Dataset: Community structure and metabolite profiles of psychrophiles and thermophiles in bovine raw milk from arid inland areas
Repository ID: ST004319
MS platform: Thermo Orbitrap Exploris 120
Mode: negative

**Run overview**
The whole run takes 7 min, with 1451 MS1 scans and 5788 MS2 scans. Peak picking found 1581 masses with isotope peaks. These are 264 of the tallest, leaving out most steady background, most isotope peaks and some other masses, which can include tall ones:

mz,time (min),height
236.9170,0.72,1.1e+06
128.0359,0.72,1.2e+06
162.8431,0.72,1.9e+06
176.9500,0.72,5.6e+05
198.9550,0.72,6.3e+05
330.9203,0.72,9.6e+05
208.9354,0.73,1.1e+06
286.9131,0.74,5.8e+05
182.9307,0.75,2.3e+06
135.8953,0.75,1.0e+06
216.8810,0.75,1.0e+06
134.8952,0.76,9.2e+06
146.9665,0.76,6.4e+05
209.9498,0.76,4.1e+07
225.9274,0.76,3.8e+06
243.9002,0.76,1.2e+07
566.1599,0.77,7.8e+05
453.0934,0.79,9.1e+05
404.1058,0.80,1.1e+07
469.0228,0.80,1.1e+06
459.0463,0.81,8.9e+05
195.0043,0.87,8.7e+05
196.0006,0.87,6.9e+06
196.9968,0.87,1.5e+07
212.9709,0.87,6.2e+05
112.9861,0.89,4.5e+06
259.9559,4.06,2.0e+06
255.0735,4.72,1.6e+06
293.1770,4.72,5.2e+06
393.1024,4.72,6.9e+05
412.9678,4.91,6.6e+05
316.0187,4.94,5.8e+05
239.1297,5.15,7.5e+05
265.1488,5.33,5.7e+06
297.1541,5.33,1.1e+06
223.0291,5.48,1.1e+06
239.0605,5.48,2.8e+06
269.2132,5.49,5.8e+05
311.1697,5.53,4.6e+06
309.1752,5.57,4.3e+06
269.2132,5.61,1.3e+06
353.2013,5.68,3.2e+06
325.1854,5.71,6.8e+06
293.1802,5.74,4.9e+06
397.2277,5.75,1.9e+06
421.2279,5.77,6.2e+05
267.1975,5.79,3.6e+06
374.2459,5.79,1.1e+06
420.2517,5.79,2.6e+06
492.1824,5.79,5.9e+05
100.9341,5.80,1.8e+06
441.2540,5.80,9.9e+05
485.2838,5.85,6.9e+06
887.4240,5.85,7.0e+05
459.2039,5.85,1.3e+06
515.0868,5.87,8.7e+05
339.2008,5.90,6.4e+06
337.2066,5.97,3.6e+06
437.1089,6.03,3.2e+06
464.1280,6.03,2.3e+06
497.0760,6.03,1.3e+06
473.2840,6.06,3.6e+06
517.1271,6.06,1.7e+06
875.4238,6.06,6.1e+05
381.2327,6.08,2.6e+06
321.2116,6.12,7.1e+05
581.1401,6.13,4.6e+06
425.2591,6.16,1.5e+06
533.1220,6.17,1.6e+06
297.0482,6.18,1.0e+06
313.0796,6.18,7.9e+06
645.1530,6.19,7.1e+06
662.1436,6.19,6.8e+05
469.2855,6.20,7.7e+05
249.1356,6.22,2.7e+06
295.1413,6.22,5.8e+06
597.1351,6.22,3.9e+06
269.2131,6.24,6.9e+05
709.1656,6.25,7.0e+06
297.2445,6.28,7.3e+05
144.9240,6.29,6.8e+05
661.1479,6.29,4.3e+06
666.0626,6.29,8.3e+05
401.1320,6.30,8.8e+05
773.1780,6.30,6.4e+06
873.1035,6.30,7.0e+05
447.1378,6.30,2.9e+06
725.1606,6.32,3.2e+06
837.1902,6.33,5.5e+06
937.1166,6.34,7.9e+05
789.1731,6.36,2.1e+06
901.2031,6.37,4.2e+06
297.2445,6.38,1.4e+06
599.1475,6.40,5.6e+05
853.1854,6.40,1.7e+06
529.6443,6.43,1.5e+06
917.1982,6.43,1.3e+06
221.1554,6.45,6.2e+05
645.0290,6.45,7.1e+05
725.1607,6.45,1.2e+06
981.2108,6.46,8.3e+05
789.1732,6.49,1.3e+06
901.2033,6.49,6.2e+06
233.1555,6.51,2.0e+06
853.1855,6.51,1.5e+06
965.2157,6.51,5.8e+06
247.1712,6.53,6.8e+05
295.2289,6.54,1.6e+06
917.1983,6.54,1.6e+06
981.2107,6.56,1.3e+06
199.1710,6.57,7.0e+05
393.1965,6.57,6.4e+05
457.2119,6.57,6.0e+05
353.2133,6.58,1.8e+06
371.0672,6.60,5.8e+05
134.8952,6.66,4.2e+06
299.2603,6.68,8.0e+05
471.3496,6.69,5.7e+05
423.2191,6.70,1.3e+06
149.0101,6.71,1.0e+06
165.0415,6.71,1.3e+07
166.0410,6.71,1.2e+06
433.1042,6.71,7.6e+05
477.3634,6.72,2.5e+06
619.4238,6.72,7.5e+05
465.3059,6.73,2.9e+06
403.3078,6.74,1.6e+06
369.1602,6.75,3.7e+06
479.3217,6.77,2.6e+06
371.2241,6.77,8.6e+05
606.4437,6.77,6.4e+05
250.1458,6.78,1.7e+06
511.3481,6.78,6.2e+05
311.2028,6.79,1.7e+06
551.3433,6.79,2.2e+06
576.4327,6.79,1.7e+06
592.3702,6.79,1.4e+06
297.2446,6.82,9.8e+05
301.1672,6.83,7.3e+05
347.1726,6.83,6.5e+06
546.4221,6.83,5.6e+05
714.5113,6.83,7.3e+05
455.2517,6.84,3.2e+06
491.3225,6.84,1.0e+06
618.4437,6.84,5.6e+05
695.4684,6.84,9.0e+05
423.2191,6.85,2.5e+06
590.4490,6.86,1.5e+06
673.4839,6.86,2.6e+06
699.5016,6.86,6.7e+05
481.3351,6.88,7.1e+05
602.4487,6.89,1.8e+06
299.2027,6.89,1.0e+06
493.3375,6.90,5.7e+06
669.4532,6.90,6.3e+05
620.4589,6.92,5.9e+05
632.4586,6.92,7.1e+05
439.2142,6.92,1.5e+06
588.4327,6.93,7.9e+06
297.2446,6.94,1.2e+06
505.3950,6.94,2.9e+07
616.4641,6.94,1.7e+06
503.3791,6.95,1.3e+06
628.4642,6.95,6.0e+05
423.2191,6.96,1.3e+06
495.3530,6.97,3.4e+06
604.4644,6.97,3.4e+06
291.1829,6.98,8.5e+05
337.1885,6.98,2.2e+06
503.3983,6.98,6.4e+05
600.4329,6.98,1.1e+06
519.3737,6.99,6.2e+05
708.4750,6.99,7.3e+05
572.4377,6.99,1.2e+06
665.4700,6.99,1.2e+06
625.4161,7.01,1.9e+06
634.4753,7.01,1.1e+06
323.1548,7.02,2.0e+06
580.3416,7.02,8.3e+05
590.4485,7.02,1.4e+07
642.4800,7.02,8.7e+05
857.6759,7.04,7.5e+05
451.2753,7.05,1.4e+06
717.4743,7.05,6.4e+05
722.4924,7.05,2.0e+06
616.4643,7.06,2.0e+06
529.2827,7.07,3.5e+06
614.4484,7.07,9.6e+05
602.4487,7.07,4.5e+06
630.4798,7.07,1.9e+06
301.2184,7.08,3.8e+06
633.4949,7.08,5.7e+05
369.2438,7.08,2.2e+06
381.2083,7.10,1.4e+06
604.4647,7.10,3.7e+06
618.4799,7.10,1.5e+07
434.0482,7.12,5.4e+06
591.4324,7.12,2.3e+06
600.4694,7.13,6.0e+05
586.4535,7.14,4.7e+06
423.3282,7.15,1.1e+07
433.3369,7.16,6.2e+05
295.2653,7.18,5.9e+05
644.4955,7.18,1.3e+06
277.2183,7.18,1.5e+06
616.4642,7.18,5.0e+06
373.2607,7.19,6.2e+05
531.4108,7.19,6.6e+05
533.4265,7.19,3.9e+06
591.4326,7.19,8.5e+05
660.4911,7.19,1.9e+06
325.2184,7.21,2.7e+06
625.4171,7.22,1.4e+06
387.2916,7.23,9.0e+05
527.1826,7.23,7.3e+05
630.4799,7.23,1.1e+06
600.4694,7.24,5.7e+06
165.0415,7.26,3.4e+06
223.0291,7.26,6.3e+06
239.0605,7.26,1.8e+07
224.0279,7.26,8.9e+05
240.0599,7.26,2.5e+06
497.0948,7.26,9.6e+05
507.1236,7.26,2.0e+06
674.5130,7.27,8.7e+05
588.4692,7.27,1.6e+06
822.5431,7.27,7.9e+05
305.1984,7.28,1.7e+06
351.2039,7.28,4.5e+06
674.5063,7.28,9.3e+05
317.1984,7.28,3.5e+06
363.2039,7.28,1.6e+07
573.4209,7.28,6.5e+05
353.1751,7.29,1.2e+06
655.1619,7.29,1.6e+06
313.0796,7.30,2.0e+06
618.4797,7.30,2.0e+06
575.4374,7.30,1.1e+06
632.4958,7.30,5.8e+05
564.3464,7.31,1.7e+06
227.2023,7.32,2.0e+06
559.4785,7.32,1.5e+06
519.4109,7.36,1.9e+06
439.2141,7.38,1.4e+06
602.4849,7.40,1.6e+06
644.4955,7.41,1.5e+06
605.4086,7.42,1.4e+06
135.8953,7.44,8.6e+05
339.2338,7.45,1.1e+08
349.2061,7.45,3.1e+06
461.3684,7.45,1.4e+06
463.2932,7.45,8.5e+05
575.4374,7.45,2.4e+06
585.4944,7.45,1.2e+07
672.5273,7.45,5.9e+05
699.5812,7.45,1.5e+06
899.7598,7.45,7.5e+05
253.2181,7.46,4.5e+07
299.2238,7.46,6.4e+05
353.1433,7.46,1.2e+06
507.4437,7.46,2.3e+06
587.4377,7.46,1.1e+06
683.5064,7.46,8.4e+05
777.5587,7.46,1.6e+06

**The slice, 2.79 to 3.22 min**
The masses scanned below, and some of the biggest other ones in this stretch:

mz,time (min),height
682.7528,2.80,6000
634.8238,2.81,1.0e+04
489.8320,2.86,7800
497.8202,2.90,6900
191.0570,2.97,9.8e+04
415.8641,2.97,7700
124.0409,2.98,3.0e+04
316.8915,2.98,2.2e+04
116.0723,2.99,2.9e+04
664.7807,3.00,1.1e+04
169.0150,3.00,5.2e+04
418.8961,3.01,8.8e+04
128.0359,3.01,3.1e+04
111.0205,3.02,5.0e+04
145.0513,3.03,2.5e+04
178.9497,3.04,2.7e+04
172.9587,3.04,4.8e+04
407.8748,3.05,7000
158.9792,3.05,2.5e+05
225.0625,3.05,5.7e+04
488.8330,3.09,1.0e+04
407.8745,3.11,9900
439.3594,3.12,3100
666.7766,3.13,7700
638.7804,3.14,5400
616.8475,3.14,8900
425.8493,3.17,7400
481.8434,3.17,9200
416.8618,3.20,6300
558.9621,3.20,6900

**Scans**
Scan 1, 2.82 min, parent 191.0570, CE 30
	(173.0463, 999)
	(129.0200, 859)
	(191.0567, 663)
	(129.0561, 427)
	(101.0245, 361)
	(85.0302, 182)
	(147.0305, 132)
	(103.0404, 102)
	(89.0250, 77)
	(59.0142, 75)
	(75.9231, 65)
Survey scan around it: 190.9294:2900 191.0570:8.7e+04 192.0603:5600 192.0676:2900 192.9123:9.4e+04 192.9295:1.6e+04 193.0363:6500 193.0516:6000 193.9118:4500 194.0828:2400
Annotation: Ion formula C7H11O6-; adduct and structure open.
Peak assignments: 191.0567 precursor; 173.0463 C7H9O5- (H2O lost); 147.0305 C5H7O5- (C2H4O lost); 129.0561 C6H9O3- (CH2O3 lost); 129.0200 C5H5O4- (C2H6O2 lost); 103.0404 C4H7O3- (C3H4O3 lost); 101.0245 C4H5O3- (C3H6O3 lost); 89.0250 C3H5O3-; 85.0302 C4H5O2-; 59.0142 C2H3O2-

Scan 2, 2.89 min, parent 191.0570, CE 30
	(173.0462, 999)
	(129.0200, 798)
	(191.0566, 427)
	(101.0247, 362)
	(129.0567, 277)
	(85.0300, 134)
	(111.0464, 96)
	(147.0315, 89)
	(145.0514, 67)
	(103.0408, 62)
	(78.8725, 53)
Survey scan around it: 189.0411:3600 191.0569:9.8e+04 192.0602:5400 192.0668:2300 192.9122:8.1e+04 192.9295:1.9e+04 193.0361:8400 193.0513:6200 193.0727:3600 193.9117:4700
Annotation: Ion formula C7H11O6-; adduct and structure open.
Peak assignments: 191.0566 precursor; 173.0462 C7H9O5- (H2O lost); 145.0514 C6H9O4- (CH2O2 lost); 129.0567 C6H9O3- (CH2O3 lost); 129.0200 C5H5O4- (C2H6O2 lost); 111.0464 C6H7O2- (CH4O4 lost); 103.0408 C4H7O3- (C3H4O3 lost); 101.0247 C4H5O3- (C3H6O3 lost); 85.0300 C4H5O2-

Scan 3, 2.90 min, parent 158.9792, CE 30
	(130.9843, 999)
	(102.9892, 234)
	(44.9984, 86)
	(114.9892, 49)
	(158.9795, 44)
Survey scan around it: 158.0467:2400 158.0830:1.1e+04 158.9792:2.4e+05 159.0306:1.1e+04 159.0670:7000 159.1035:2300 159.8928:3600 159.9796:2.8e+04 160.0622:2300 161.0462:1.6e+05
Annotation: Probably not a sample metabolite as such: magnesium adduct ion, MgC3H3O6-.

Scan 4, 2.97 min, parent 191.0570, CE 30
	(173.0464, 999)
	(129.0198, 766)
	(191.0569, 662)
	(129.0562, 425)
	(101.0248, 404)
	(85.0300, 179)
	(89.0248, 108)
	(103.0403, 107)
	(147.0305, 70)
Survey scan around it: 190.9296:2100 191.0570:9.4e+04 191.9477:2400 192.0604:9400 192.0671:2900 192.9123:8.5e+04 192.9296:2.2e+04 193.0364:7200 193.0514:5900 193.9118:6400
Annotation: Ion formula C7H11O6-; adduct and structure open.
Peak assignments: 191.0569 precursor; 173.0464 C7H9O5- (H2O lost); 147.0305 C5H7O5- (C2H4O lost); 129.0562 C6H9O3- (CH2O3 lost); 129.0198 C5H5O4- (C2H6O2 lost); 103.0403 C4H7O3- (C3H4O3 lost); 101.0248 C4H5O3- (C3H6O3 lost); 89.0248 C3H5O3-; 85.0300 C4H5O2-

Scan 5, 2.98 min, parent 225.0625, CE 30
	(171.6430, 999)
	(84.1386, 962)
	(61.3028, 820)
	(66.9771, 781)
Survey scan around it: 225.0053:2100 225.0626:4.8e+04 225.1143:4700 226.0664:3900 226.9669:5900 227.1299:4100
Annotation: Ion formula C7H13O8-; adduct and structure open. This scan alone may not settle the call. Much of the strong signal is not assigned to this ion.

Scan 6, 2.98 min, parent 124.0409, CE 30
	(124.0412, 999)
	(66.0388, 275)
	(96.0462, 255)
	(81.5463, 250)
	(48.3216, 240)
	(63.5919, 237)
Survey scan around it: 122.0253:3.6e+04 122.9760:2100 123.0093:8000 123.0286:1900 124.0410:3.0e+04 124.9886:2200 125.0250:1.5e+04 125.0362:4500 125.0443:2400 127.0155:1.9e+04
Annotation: Best ion formula, uncertain: C6H6NO2-. This scan alone may not settle the call.

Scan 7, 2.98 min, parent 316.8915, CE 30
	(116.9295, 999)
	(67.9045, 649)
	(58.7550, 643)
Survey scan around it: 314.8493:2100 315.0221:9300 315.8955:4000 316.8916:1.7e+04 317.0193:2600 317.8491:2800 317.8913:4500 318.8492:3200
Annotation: Reads as inorganic or metal-containing ion. This scan alone may not settle the call.

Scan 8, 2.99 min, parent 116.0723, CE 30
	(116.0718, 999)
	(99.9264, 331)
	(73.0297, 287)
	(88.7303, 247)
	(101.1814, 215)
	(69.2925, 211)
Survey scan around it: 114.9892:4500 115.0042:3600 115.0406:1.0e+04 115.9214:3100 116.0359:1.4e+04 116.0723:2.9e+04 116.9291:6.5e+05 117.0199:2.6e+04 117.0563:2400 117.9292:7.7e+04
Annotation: Ion formula C5H10NO2-; adduct and structure open. This scan alone may not settle the call.

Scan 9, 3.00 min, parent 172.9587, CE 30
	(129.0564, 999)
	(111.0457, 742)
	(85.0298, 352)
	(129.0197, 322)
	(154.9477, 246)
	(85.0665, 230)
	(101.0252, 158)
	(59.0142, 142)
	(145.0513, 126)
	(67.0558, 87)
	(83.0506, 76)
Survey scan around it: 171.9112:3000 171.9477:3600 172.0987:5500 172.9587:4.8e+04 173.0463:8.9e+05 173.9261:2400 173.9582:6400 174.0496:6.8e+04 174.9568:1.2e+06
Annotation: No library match. No formula scored well. The spectrum may be mixed.

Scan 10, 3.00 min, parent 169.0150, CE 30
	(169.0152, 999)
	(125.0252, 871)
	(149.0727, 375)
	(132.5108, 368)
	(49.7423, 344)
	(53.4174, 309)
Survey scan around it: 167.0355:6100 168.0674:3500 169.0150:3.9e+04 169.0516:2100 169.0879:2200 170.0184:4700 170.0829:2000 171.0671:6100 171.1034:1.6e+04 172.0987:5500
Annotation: Ion formula C7H5O5-; adduct and structure open.

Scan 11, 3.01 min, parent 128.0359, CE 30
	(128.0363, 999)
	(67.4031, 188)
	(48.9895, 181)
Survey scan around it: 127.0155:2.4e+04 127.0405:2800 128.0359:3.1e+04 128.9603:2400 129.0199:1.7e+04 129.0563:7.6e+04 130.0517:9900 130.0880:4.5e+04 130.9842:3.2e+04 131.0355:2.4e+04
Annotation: Ion formula C5H6NO3-; adduct and structure open. This scan alone may not settle the call.

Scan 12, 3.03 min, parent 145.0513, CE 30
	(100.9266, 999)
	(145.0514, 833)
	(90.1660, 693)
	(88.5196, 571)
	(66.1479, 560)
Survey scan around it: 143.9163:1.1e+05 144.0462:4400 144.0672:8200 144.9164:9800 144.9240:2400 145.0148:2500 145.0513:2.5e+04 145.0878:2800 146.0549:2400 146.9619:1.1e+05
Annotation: Ion formula C6H9O4-; adduct and structure open. This scan alone may not settle the call. Much of the strong signal is not assigned to this ion.

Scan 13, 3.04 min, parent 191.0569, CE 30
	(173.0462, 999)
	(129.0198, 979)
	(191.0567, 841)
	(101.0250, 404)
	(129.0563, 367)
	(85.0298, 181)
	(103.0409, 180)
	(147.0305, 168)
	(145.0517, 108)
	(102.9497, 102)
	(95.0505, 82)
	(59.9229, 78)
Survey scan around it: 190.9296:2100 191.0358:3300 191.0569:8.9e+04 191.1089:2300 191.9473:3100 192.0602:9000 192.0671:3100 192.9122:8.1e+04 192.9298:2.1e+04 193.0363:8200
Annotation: Ion formula C7H11O6-; adduct and structure open.
Peak assignments: 191.0567 precursor; 173.0462 C7H9O5- (H2O lost); 147.0305 C5H7O5- (C2H4O lost); 145.0517 C6H9O4- (CH2O2 lost); 129.0563 C6H9O3- (CH2O3 lost); 129.0198 C5H5O4- (C2H6O2 lost); 103.0409 C4H7O3- (C3H4O3 lost); 101.0250 C4H5O3- (C3H6O3 lost); 95.0505 C6H7O- (CH4O5 lost); 85.0298 C4H5O2-

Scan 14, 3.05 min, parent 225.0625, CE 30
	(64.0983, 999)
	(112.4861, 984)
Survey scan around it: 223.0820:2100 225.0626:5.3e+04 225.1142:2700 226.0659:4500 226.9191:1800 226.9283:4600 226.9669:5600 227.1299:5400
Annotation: Ion formula C7H13O8-; adduct and structure open. This scan alone may not settle the call. Much of the strong signal is not assigned to this ion.

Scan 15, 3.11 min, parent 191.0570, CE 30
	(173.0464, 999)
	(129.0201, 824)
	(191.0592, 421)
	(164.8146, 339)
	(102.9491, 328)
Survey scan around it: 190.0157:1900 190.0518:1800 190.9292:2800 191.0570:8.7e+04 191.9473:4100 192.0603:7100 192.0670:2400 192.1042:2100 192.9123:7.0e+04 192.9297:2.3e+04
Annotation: Ion formula C7H11O6-; adduct and structure open.
Peak assignments: 173.0464 C7H9O5- (H2O lost); 129.0201 C5H5O4- (C2H6O2 lost)

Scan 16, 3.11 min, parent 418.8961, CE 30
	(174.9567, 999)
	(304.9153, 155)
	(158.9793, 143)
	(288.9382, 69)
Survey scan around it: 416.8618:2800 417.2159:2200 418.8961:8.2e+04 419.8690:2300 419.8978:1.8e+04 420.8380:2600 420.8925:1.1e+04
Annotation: Reads as inorganic or metal-containing ion.

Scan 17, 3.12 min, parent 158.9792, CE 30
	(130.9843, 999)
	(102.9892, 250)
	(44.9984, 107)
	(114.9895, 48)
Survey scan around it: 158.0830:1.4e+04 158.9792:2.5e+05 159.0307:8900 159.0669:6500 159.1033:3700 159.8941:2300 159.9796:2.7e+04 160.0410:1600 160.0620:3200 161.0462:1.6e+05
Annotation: Probably not a sample metabolite as such: magnesium adduct ion, MgC3H3O6-.

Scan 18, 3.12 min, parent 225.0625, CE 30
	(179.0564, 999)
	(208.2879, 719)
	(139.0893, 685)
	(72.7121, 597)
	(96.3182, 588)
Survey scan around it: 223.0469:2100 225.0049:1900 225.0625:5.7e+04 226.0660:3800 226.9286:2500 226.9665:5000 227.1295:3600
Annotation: Ion formula C7H13O8-; adduct and structure open. This ion alone may not settle the call. Much of the strong signal is not assigned to this ion.

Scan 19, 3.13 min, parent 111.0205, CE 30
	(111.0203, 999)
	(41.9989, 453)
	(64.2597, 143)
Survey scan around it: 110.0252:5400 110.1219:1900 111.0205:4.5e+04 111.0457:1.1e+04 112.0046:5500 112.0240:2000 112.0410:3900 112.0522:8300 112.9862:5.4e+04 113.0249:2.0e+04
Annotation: Ion C4H3N2O2-, likely [M-H]- of C4H4N2O2; structure open. This scan alone may not settle the call.
Ranked candidates for C4H4N2O2 [M-H]-: 0.39 Uracil, O=c1cc[nH]c(=O)[nH]1; 0.04 4-hydroxy-1H-pyrimidin-6-one, O=c1cc(O)nc[nH]1; 0.57 something else
Peak assignments: 111.0203 precursor; 41.9989 CNO- (C3H3NO lost)

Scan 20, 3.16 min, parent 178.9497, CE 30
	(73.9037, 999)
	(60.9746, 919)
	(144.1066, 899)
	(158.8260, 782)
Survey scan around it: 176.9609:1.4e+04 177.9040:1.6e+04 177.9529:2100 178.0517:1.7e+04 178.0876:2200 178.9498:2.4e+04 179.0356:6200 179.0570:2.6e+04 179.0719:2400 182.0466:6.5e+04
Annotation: Reads as inorganic or metal-containing ion. The spectrum may be mixed.

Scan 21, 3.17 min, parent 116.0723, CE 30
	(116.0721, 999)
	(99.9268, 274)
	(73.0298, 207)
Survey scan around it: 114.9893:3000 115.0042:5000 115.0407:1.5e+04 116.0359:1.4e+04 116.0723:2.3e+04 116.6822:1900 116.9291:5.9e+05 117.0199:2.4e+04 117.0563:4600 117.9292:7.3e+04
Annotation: Ion formula C5H10NO2-; adduct and structure open. This scan alone may not settle the call.

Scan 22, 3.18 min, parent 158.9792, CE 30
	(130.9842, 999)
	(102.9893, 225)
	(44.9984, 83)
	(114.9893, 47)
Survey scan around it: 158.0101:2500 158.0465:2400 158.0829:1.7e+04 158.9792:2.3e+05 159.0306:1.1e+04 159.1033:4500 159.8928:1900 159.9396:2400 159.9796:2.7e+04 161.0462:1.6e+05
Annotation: Probably not a sample metabolite as such: magnesium adduct ion, MgC3H3O6-.

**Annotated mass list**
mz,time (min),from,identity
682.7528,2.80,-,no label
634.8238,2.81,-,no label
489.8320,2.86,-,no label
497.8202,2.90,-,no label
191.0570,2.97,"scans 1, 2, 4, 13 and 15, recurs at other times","C7H11O6- (perhaps background, or a peak's tail)"
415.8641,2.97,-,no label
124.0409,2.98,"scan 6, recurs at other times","tentatively C6H6NO2- (perhaps background, or a peak's tail)"
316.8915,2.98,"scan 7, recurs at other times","probably an inorganic or metal-containing ion (perhaps background, or a peak's tail)"
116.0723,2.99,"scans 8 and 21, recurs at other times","probably C5H10NO2- (perhaps background, or a peak's tail)"
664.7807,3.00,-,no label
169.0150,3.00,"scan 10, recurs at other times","probably C7H5O5- (perhaps background, or a peak's tail)"
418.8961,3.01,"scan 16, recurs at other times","probably an inorganic or metal-containing ion (perhaps background, or a peak's tail)"
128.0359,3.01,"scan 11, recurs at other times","probably C5H6NO3- (perhaps background, or a peak's tail)"
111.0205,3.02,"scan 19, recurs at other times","probably C4H4N2O2 [M-H]- (perhaps background, or a peak's tail)"
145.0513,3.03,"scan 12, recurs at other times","probably C6H9O4- (the spectrum may be mixed) (perhaps background, or a peak's tail)"
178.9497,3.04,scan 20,probably an inorganic or metal-containing ion
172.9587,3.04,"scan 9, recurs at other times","no label (perhaps background, or a peak's tail)"
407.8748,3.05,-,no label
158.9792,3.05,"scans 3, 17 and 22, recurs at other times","probably a magnesium adduct ion (perhaps background, or a peak's tail)"
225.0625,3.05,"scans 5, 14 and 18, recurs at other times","probably C7H13O8- (the spectrum may be mixed) (perhaps background, or a peak's tail)"
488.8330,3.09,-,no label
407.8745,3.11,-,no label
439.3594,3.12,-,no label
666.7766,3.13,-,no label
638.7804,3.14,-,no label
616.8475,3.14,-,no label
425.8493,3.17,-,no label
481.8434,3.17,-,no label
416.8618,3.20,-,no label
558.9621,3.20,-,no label